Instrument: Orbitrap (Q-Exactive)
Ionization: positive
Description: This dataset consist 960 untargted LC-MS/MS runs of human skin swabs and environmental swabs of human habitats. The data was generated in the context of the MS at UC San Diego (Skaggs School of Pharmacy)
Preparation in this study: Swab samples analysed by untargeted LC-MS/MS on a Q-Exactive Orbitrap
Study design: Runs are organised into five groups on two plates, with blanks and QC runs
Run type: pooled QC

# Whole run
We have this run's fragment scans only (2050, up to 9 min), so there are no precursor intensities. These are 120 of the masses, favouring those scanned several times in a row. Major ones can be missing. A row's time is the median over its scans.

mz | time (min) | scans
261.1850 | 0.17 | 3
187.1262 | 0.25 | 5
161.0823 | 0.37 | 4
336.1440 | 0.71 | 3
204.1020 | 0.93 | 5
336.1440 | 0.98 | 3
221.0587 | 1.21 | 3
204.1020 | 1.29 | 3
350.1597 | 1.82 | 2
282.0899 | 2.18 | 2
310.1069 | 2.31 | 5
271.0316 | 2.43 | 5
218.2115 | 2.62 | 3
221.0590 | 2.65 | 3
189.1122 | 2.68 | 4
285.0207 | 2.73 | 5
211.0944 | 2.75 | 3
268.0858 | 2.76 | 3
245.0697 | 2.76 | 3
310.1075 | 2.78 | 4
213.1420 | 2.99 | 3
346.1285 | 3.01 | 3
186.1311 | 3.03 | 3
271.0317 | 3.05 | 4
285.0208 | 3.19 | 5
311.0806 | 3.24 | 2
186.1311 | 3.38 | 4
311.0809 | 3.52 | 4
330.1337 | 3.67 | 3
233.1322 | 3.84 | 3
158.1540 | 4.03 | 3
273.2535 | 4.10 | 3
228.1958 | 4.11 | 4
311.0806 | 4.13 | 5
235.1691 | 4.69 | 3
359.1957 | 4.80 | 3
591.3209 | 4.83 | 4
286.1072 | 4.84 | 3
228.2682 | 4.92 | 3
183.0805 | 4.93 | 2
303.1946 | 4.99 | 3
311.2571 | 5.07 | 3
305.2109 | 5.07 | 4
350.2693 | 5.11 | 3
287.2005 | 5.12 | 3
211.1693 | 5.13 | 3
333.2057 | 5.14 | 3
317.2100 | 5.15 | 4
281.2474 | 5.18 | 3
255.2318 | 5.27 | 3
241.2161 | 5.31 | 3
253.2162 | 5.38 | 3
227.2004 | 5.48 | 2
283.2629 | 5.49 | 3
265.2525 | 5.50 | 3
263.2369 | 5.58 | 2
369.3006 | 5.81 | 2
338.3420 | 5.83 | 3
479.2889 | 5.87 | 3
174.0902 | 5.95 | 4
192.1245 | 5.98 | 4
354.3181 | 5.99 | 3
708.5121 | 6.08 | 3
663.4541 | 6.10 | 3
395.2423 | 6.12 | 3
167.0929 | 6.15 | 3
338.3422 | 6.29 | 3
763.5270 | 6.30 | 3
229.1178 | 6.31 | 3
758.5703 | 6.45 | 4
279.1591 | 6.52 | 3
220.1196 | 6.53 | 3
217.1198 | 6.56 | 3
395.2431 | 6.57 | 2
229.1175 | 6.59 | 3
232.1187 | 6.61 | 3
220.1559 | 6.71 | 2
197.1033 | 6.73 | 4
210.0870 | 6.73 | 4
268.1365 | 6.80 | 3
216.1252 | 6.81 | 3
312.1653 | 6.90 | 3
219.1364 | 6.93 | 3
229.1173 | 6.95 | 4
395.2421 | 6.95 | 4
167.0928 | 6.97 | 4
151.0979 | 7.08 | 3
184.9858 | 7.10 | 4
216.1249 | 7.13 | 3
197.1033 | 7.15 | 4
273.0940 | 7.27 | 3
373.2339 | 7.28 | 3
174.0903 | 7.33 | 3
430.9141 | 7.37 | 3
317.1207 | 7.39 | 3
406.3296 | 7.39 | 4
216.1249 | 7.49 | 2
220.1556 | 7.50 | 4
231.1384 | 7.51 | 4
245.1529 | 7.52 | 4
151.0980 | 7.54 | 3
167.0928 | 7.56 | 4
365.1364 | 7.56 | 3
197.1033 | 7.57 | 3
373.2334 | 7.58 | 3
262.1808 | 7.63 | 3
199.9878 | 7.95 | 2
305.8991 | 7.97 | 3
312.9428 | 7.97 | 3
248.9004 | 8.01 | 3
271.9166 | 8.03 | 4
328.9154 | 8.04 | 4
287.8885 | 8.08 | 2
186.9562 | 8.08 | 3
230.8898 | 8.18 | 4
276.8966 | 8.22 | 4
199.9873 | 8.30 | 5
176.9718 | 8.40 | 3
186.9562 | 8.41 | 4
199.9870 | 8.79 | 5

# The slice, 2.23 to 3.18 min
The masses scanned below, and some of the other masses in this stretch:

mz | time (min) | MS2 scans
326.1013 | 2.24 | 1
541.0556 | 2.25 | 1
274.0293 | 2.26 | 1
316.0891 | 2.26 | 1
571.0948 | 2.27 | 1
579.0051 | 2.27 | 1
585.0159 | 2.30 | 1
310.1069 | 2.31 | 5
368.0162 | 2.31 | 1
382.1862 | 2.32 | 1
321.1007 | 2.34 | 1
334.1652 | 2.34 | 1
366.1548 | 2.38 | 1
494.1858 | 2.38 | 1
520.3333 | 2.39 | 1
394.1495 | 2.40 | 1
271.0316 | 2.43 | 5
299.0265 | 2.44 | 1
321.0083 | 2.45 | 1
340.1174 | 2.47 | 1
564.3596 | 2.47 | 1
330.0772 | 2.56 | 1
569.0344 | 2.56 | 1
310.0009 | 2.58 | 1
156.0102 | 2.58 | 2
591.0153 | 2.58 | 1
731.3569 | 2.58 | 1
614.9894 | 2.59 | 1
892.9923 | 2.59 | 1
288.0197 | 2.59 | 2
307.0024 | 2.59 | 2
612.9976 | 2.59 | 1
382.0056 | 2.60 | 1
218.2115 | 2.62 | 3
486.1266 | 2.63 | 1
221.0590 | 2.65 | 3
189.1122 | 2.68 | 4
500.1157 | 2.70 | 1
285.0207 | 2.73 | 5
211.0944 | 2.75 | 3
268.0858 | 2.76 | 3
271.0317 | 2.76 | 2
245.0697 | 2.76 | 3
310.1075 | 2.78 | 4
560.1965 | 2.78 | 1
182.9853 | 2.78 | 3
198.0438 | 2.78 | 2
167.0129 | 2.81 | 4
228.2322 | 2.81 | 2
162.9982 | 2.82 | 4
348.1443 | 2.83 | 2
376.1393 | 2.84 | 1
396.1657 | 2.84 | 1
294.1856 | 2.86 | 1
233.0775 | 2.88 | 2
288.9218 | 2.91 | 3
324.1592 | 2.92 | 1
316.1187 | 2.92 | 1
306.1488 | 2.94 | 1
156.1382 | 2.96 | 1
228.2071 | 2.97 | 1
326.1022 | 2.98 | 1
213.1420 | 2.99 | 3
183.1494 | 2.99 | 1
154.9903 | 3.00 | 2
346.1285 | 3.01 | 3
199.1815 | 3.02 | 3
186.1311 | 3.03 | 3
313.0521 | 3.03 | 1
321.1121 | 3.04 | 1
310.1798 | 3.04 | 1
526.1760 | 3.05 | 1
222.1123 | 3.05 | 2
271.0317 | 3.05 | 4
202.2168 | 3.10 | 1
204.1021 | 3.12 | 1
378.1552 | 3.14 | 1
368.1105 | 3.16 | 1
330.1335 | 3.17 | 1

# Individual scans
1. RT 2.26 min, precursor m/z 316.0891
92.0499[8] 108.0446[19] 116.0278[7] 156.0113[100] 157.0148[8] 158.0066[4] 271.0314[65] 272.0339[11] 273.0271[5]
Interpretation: Mass differences fit C2H7N to 271.0314. By mass alone: 108.0446 C6H6NO+, 92.0499 C6H6N+.

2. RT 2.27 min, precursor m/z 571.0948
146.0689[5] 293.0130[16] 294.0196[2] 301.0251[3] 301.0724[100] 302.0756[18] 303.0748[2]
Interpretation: Ranked ion formulas (unconfirmed): C25H23N4O8S2+, score 0.11.

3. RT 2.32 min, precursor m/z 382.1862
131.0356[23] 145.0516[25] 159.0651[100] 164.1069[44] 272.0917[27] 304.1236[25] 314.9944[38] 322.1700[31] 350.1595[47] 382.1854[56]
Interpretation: By mass alone: 145.0516 C7H5N4+.

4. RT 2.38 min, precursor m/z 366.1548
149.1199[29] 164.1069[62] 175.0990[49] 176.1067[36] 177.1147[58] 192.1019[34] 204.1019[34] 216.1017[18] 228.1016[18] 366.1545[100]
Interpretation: Tentative composition C18H24NO7+. (p = 0.63).
Peaks: 366.1545 C18H24NO7+ (precursor) | 228.1016 C14H14NO2+ | 216.1017 C13H14NO2+ | 204.1019 C12H14NO2+ | 192.1019 C11H14NO2+ | 177.1147 C11H15NO+• | 176.1067 C11H14NO+ | 175.0990 C11H13NO+• | 164.1069 C10H14NO+ | 149.1199 C10H15N+•

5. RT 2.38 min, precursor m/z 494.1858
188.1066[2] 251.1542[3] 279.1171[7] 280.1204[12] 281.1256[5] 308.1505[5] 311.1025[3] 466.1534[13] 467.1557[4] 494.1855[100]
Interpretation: Tentative composition C25H28N5O4S+. (p = 0.56).
Chance of each structure for C25H27N5O4S [M+H]+: CCN(CC)c1ccc2cc(Nc3ccc(S(=O)(=O)Nc4nc(C)cc(C)n4)cc3)c(=O)oc2c1 (in silico), p=11% | something else, p=89%
Peaks: 494.1855 C25H28N5O4S+ (precursor) | 311.1025 C17H15N2O4+ | 308.1505 C17H18N5O+ | 280.1204 C15H14N5O+ | 188.1066 C12H14NO+

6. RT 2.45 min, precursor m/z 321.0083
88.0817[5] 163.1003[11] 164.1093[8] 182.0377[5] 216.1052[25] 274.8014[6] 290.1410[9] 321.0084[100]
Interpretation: Composition C10H10N4NaO3S2+; not identified further. This ion alone may not settle the call.

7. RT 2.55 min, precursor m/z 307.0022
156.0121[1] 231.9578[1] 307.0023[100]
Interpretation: [M+Na]+ of C10H9ClN4O2S, probably Sulfachloropyridazine, Nc1ccc(S(=O)(=O)Nc2ccc(Cl)nn2)cc1. (p = 0.85). Likely class: Benzene and substituted derivatives. This ion alone may not settle the call.
Peaks: 307.0023 C10H9ClN4NaO2S+ (precursor) | 156.0121 C6H6NO2S+ (piece *S(=O)(=O)c1ccc(N)cc1)

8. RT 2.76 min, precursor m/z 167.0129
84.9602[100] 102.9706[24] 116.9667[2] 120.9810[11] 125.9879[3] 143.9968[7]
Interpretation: Reads as inorganic or metal-containing ion. (p = 0.80)

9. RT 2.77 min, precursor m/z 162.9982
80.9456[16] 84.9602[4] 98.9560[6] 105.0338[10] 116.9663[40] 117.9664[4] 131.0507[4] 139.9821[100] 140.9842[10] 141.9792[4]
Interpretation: Reads as inorganic or metal-containing ion. (p = 0.80)

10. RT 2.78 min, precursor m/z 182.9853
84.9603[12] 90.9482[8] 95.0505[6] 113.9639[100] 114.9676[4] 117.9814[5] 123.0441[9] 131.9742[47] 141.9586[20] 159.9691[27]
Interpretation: Reads as inorganic or metal-containing ion. (p = 0.80)

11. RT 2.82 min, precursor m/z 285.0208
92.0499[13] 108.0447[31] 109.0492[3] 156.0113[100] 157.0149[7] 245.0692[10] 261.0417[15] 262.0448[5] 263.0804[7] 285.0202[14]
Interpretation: [M+H]+ of C10H9ClN4O2S, probably Sulfachloropyridazine, Nc1ccc(S(=O)(=O)Nc2ccc(Cl)nn2)cc1. (p = 0.89).
Chance of each structure for C10H9ClN4O2S [M+H]+: Sulfachloropyridazine, Nc1ccc(S(=O)(=O)Nc2ccc(Cl)nn2)cc1, p=89% | Sulfaclozine, Nc1ccc(S(=O)(=O)Nc2cncc(Cl)n2)cc1, p=4% | something else, p=7%
Peaks: 285.0202 C10H10ClN4O2S+ (precursor) | 156.0113 C6H6NO2S+ (piece *S(=O)(=O)c1ccc(N)cc1) | 108.0447 C6H6NO+ | 92.0499 C6H6N+ (piece *c1ccc(N)cc1)

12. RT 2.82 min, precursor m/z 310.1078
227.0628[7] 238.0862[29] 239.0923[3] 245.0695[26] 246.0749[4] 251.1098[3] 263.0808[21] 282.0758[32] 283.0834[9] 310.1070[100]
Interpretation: C18H16NO4+; most likely C18H15NO4 as [M+H]+. No structure assigned. A better scan would help confirm this. (p = 0.73).
Peaks: 310.1070 C18H16NO4+ (precursor) | 282.0758 C16H12NO4+ | 245.0695 C13H11NO4+• | 238.0862 C15H12NO2+

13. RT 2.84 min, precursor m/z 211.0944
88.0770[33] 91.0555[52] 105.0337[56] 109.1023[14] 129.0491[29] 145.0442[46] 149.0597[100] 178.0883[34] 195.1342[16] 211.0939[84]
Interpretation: Tentative composition C9H16NaO4+. A better scan would help confirm this.

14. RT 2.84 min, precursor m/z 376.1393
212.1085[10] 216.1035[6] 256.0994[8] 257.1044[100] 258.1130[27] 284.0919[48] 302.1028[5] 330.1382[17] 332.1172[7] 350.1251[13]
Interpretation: Composition C19H22NO7+; not identified further. (p = 0.96).
Peaks: 350.1251 C17H20NO7+ | 302.1028 C16H16NO5+ | 284.0919 C16H14NO4+ | 258.1130 C15H16NO3+ | 257.1044 C15H15NO3+•

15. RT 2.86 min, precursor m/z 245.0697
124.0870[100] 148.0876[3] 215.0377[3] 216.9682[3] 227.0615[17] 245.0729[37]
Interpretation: Ranked ion formulas (unconfirmed): C8H13N4O3S+, score 0.40. By mass alone: 124.0870 C6H10N3+.

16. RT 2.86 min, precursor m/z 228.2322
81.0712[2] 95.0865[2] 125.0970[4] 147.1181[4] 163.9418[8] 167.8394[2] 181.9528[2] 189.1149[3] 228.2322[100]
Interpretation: Tentative composition C14H30NO+. A better scan would help confirm this.

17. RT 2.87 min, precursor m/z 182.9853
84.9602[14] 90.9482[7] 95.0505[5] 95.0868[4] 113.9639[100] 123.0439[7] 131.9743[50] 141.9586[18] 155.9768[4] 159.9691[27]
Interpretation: Reads as inorganic or metal-containing ion. (p = 0.80)

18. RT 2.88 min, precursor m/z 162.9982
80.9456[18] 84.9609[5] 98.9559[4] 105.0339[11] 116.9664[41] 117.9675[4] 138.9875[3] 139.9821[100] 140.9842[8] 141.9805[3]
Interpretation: Reads as inorganic or metal-containing ion. (p = 0.80)

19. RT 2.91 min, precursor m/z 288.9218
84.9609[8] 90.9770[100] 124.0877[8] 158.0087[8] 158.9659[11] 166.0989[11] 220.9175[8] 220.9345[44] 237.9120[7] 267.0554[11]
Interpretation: Reads as inorganic or metal-containing ion. (p = 0.80)

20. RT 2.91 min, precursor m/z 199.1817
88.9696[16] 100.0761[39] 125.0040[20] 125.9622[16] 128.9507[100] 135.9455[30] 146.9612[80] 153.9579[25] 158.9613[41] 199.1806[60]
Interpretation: By mass alone: 100.0761 C5H10NO+.

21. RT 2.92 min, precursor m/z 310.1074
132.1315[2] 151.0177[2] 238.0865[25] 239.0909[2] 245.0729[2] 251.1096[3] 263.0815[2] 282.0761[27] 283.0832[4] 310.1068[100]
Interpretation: C18H16NO4+; most likely C18H15NO4 as [M+H]+. No structure assigned. (p = 0.79).
Chance of each structure for C18H15NO4 [M+H]+: ethyl 4-(1,3-dioxo-4H-isoquinolin-2-yl)benzoate, CCOC(=O)c1ccc(N2C(=O)Cc3ccccc3C2=O)cc1, p=12% | something else, p=88%
Peaks: 310.1068 C18H16NO4+ (precursor) | 282.0761 C16H12NO4+ | 238.0865 C15H12NO2+

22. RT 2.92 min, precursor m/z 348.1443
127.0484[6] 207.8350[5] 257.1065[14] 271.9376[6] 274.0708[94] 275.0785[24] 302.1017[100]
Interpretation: Tentative composition C18H22NO6+. (p = 0.74).
Chance of each structure for C18H21NO6 [M+H]+: CCOC(=O)C1=C(O)C(=Cc2cc(OC)c(OC)c(OC)c2)N=C1C, p=15% | CCOC(=O)CCc1c(C)c2ccc(OCC(N)=O)c(C)c2oc1=O, p=4% | something else, p=81%
Peaks: 275.0785 C14H13NO5+• | 274.0708 C14H12NO5+

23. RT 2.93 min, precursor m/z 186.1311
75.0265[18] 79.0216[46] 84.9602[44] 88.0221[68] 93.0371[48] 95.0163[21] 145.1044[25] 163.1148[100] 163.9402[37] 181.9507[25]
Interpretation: Tentative composition C10H20NS+. Much of the strong signal is not assigned to this ion.

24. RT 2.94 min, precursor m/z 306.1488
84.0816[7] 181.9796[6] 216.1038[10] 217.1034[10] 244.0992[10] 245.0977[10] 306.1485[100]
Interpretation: Tentative composition C20H20NO2+. This ion alone may not settle the call.

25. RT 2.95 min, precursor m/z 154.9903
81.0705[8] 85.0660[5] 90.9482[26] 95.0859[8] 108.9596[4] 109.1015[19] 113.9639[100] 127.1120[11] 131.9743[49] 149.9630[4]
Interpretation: Likely iron adduct ion: FeC4H7N2O+. (p = 0.92)

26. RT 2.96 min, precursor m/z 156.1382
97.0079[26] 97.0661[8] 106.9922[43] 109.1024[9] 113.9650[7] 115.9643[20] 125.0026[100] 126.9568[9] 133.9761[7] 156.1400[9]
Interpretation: Composition C9H18NO+; not identified further. A better scan would help confirm this. Much of the strong signal is not assigned to this ion.

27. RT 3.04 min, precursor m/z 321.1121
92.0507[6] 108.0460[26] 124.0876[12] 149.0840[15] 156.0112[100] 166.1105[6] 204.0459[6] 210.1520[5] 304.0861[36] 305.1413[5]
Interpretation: C13H17N6O2S+; most likely C13H16N6O2S as [M+H]+. No structure assigned. (p = 0.91).
Chance of each structure for C13H16N6O2S [M+H]+: Cc1cc(C)nc(NC(N)=NS(=O)(=O)c2ccc(N)cc2)n1 (in silico), p=23% | something else, p=77%
Peaks: 304.0861 C13H14N5O2S+ | 156.0112 C6H6NO2S+ | 149.0840 C9H11NO+• | 124.0876 C6H10N3+ | 92.0507 C6H6N+

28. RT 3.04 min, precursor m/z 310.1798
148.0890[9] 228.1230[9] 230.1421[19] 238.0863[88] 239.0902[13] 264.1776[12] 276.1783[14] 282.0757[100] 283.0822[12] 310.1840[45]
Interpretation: Tentative composition C20H24NO2+.

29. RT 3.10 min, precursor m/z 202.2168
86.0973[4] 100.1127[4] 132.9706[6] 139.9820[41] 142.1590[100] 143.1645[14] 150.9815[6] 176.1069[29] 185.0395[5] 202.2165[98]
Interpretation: C12H28NO+; most likely C12H27NO as [M+H]+. No structure assigned. (p = 0.80).
Peaks: 202.2165 C12H28NO+ (precursor) | 142.1590 C9H20N+

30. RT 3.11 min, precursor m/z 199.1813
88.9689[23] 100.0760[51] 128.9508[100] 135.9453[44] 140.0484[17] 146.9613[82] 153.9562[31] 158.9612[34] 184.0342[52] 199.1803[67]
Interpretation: By mass alone: 100.0760 C5H10NO+.

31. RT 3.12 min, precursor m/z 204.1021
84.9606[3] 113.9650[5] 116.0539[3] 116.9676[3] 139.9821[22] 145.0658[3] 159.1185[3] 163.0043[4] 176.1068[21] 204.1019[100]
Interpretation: Tentative composition C12H14NO2+. This ion alone may not settle the call.

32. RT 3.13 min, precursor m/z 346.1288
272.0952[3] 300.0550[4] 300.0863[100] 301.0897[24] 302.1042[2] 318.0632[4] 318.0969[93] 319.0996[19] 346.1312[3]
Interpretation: C18H20NO6+; most likely C18H19NO6 as [M+H]+. No structure assigned.

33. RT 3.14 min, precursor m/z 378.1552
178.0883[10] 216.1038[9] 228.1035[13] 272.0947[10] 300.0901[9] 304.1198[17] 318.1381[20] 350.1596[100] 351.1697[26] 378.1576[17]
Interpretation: C19H24NO7+; most likely C19H23NO7 as [M+H]+. No structure assigned. (p = 0.88).
Peaks: 378.1576 C19H24NO7+ (precursor) | 350.1596 C18H24NO6+

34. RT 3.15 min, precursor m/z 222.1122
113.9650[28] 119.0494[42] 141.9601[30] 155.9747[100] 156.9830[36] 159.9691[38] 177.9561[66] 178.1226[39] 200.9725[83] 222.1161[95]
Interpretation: Mass differences fit CO2 to 178.1226.

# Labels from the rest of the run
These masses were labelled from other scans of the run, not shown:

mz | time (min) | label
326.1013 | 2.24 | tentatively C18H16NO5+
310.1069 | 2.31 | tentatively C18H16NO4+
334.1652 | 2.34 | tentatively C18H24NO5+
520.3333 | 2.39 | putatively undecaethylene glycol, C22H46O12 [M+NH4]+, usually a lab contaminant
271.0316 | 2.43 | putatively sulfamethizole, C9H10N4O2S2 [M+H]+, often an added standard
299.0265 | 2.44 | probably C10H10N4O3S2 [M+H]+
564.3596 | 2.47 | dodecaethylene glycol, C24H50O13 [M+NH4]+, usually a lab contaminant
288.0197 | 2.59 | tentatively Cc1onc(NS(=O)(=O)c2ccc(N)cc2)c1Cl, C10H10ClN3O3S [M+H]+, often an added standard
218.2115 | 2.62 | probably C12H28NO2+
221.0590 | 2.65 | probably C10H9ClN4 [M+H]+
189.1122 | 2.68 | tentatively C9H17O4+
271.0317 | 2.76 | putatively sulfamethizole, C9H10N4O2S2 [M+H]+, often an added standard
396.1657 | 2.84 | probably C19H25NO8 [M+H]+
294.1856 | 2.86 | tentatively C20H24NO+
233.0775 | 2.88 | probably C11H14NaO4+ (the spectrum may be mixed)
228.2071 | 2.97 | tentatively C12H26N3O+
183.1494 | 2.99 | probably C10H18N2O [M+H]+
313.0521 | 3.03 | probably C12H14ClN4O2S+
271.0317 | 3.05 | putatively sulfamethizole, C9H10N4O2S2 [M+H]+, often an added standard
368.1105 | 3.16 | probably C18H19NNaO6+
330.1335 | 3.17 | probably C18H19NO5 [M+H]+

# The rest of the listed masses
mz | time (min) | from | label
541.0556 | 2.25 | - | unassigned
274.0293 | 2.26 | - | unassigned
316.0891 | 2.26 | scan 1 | unassigned
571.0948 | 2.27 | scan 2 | unassigned
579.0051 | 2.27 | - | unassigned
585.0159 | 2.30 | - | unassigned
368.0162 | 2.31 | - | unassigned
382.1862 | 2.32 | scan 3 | unassigned
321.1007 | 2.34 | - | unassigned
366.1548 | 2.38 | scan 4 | tentatively C18H24NO7+
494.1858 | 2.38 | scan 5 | tentatively C25H28N5O4S+
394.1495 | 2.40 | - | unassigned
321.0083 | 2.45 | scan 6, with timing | probably [M+Na]+ of the molecule that gives 299.0265 (C10H10N4O3S2)
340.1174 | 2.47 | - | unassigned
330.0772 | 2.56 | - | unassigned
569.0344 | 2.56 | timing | probably [2M+H]+ of the molecule that gives 307.0024 (likely Sulfachloropyridazine), often an added standard
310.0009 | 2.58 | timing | probably [M+Na]+ of the molecule that gives 288.0197 (tentatively Cc1onc(NS(=O)(=O)c2ccc(N)cc2)c1Cl), often an added standard
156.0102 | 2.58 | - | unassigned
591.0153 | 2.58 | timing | probably [2M+Na]+ of the molecule that gives 307.0024 (likely Sulfachloropyridazine), often an added standard
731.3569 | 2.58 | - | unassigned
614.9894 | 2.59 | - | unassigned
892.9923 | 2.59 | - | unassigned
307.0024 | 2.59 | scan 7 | likely Sulfachloropyridazine, C10H9ClN4O2S [M+Na]+, often an added standard
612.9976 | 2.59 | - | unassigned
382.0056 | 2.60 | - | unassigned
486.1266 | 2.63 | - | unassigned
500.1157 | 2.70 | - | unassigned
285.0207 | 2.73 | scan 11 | likely Sulfachloropyridazine, C10H9ClN4O2S [M+H]+, often an added standard
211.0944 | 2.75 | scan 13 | tentatively C9H16NaO4+
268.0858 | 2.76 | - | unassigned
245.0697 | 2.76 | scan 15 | unassigned
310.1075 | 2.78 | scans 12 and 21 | probably C18H15NO4 [M+H]+
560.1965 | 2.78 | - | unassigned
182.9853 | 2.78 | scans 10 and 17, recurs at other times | probably an inorganic or metal-containing ion (perhaps background, or a peak's tail)
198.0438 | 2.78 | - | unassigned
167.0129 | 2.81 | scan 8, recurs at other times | probably an inorganic or metal-containing ion (perhaps background, or a peak's tail)
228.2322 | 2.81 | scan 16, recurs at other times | tentatively C14H30NO+ (perhaps background, or a peak's tail)
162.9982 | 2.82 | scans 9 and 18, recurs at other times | probably an inorganic or metal-containing ion (perhaps background, or a peak's tail)
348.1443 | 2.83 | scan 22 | tentatively C18H22NO6+
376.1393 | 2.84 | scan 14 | C19H22NO7+
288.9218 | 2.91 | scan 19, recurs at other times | probably an inorganic or metal-containing ion (perhaps background, or a peak's tail)
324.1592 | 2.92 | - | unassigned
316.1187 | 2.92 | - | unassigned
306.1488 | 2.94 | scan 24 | tentatively C20H20NO2+
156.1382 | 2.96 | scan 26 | probably C9H18NO+ (the spectrum may be mixed)
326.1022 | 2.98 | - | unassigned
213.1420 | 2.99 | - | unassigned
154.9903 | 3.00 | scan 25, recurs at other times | probably an iron adduct ion (perhaps background, or a peak's tail)
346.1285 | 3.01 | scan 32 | probably C18H19NO6 [M+H]+
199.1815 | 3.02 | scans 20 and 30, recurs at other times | unassigned (perhaps background, or a peak's tail)
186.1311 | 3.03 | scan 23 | tentatively C10H20NS+ (the spectrum may be mixed)
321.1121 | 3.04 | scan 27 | probably C13H16N6O2S [M+H]+
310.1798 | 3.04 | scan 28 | tentatively C20H24NO2+
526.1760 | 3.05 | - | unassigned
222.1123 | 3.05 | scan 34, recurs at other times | unassigned (perhaps background, or a peak's tail)
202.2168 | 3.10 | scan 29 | probably C12H27NO [M+H]+
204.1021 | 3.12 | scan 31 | tentatively C12H14NO2+
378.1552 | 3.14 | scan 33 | probably C19H23NO7 [M+H]+

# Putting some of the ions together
- At 2.44 min, 2 masses probably come from one molecule, C10H10N4O3S2: 299.0265 [M+H]+ and 321.0083 [M+Na]+.
- At 2.59 min, 3 masses probably come from one molecule, likely Sulfachloropyridazine (C10H9ClN4O2S), often an added standard: 307.0024 [M+Na]+, 569.0344 [2M+H]+ and 591.0153 [2M+Na]+.
- At 2.59 min, 2 masses probably come from one molecule, tentatively Cc1onc(NS(=O)(=O)c2ccc(N)cc2)c1Cl (C10H10ClN3O3S), often an added standard: 288.0197 [M+H]+ and 310.0009 [M+Na]+.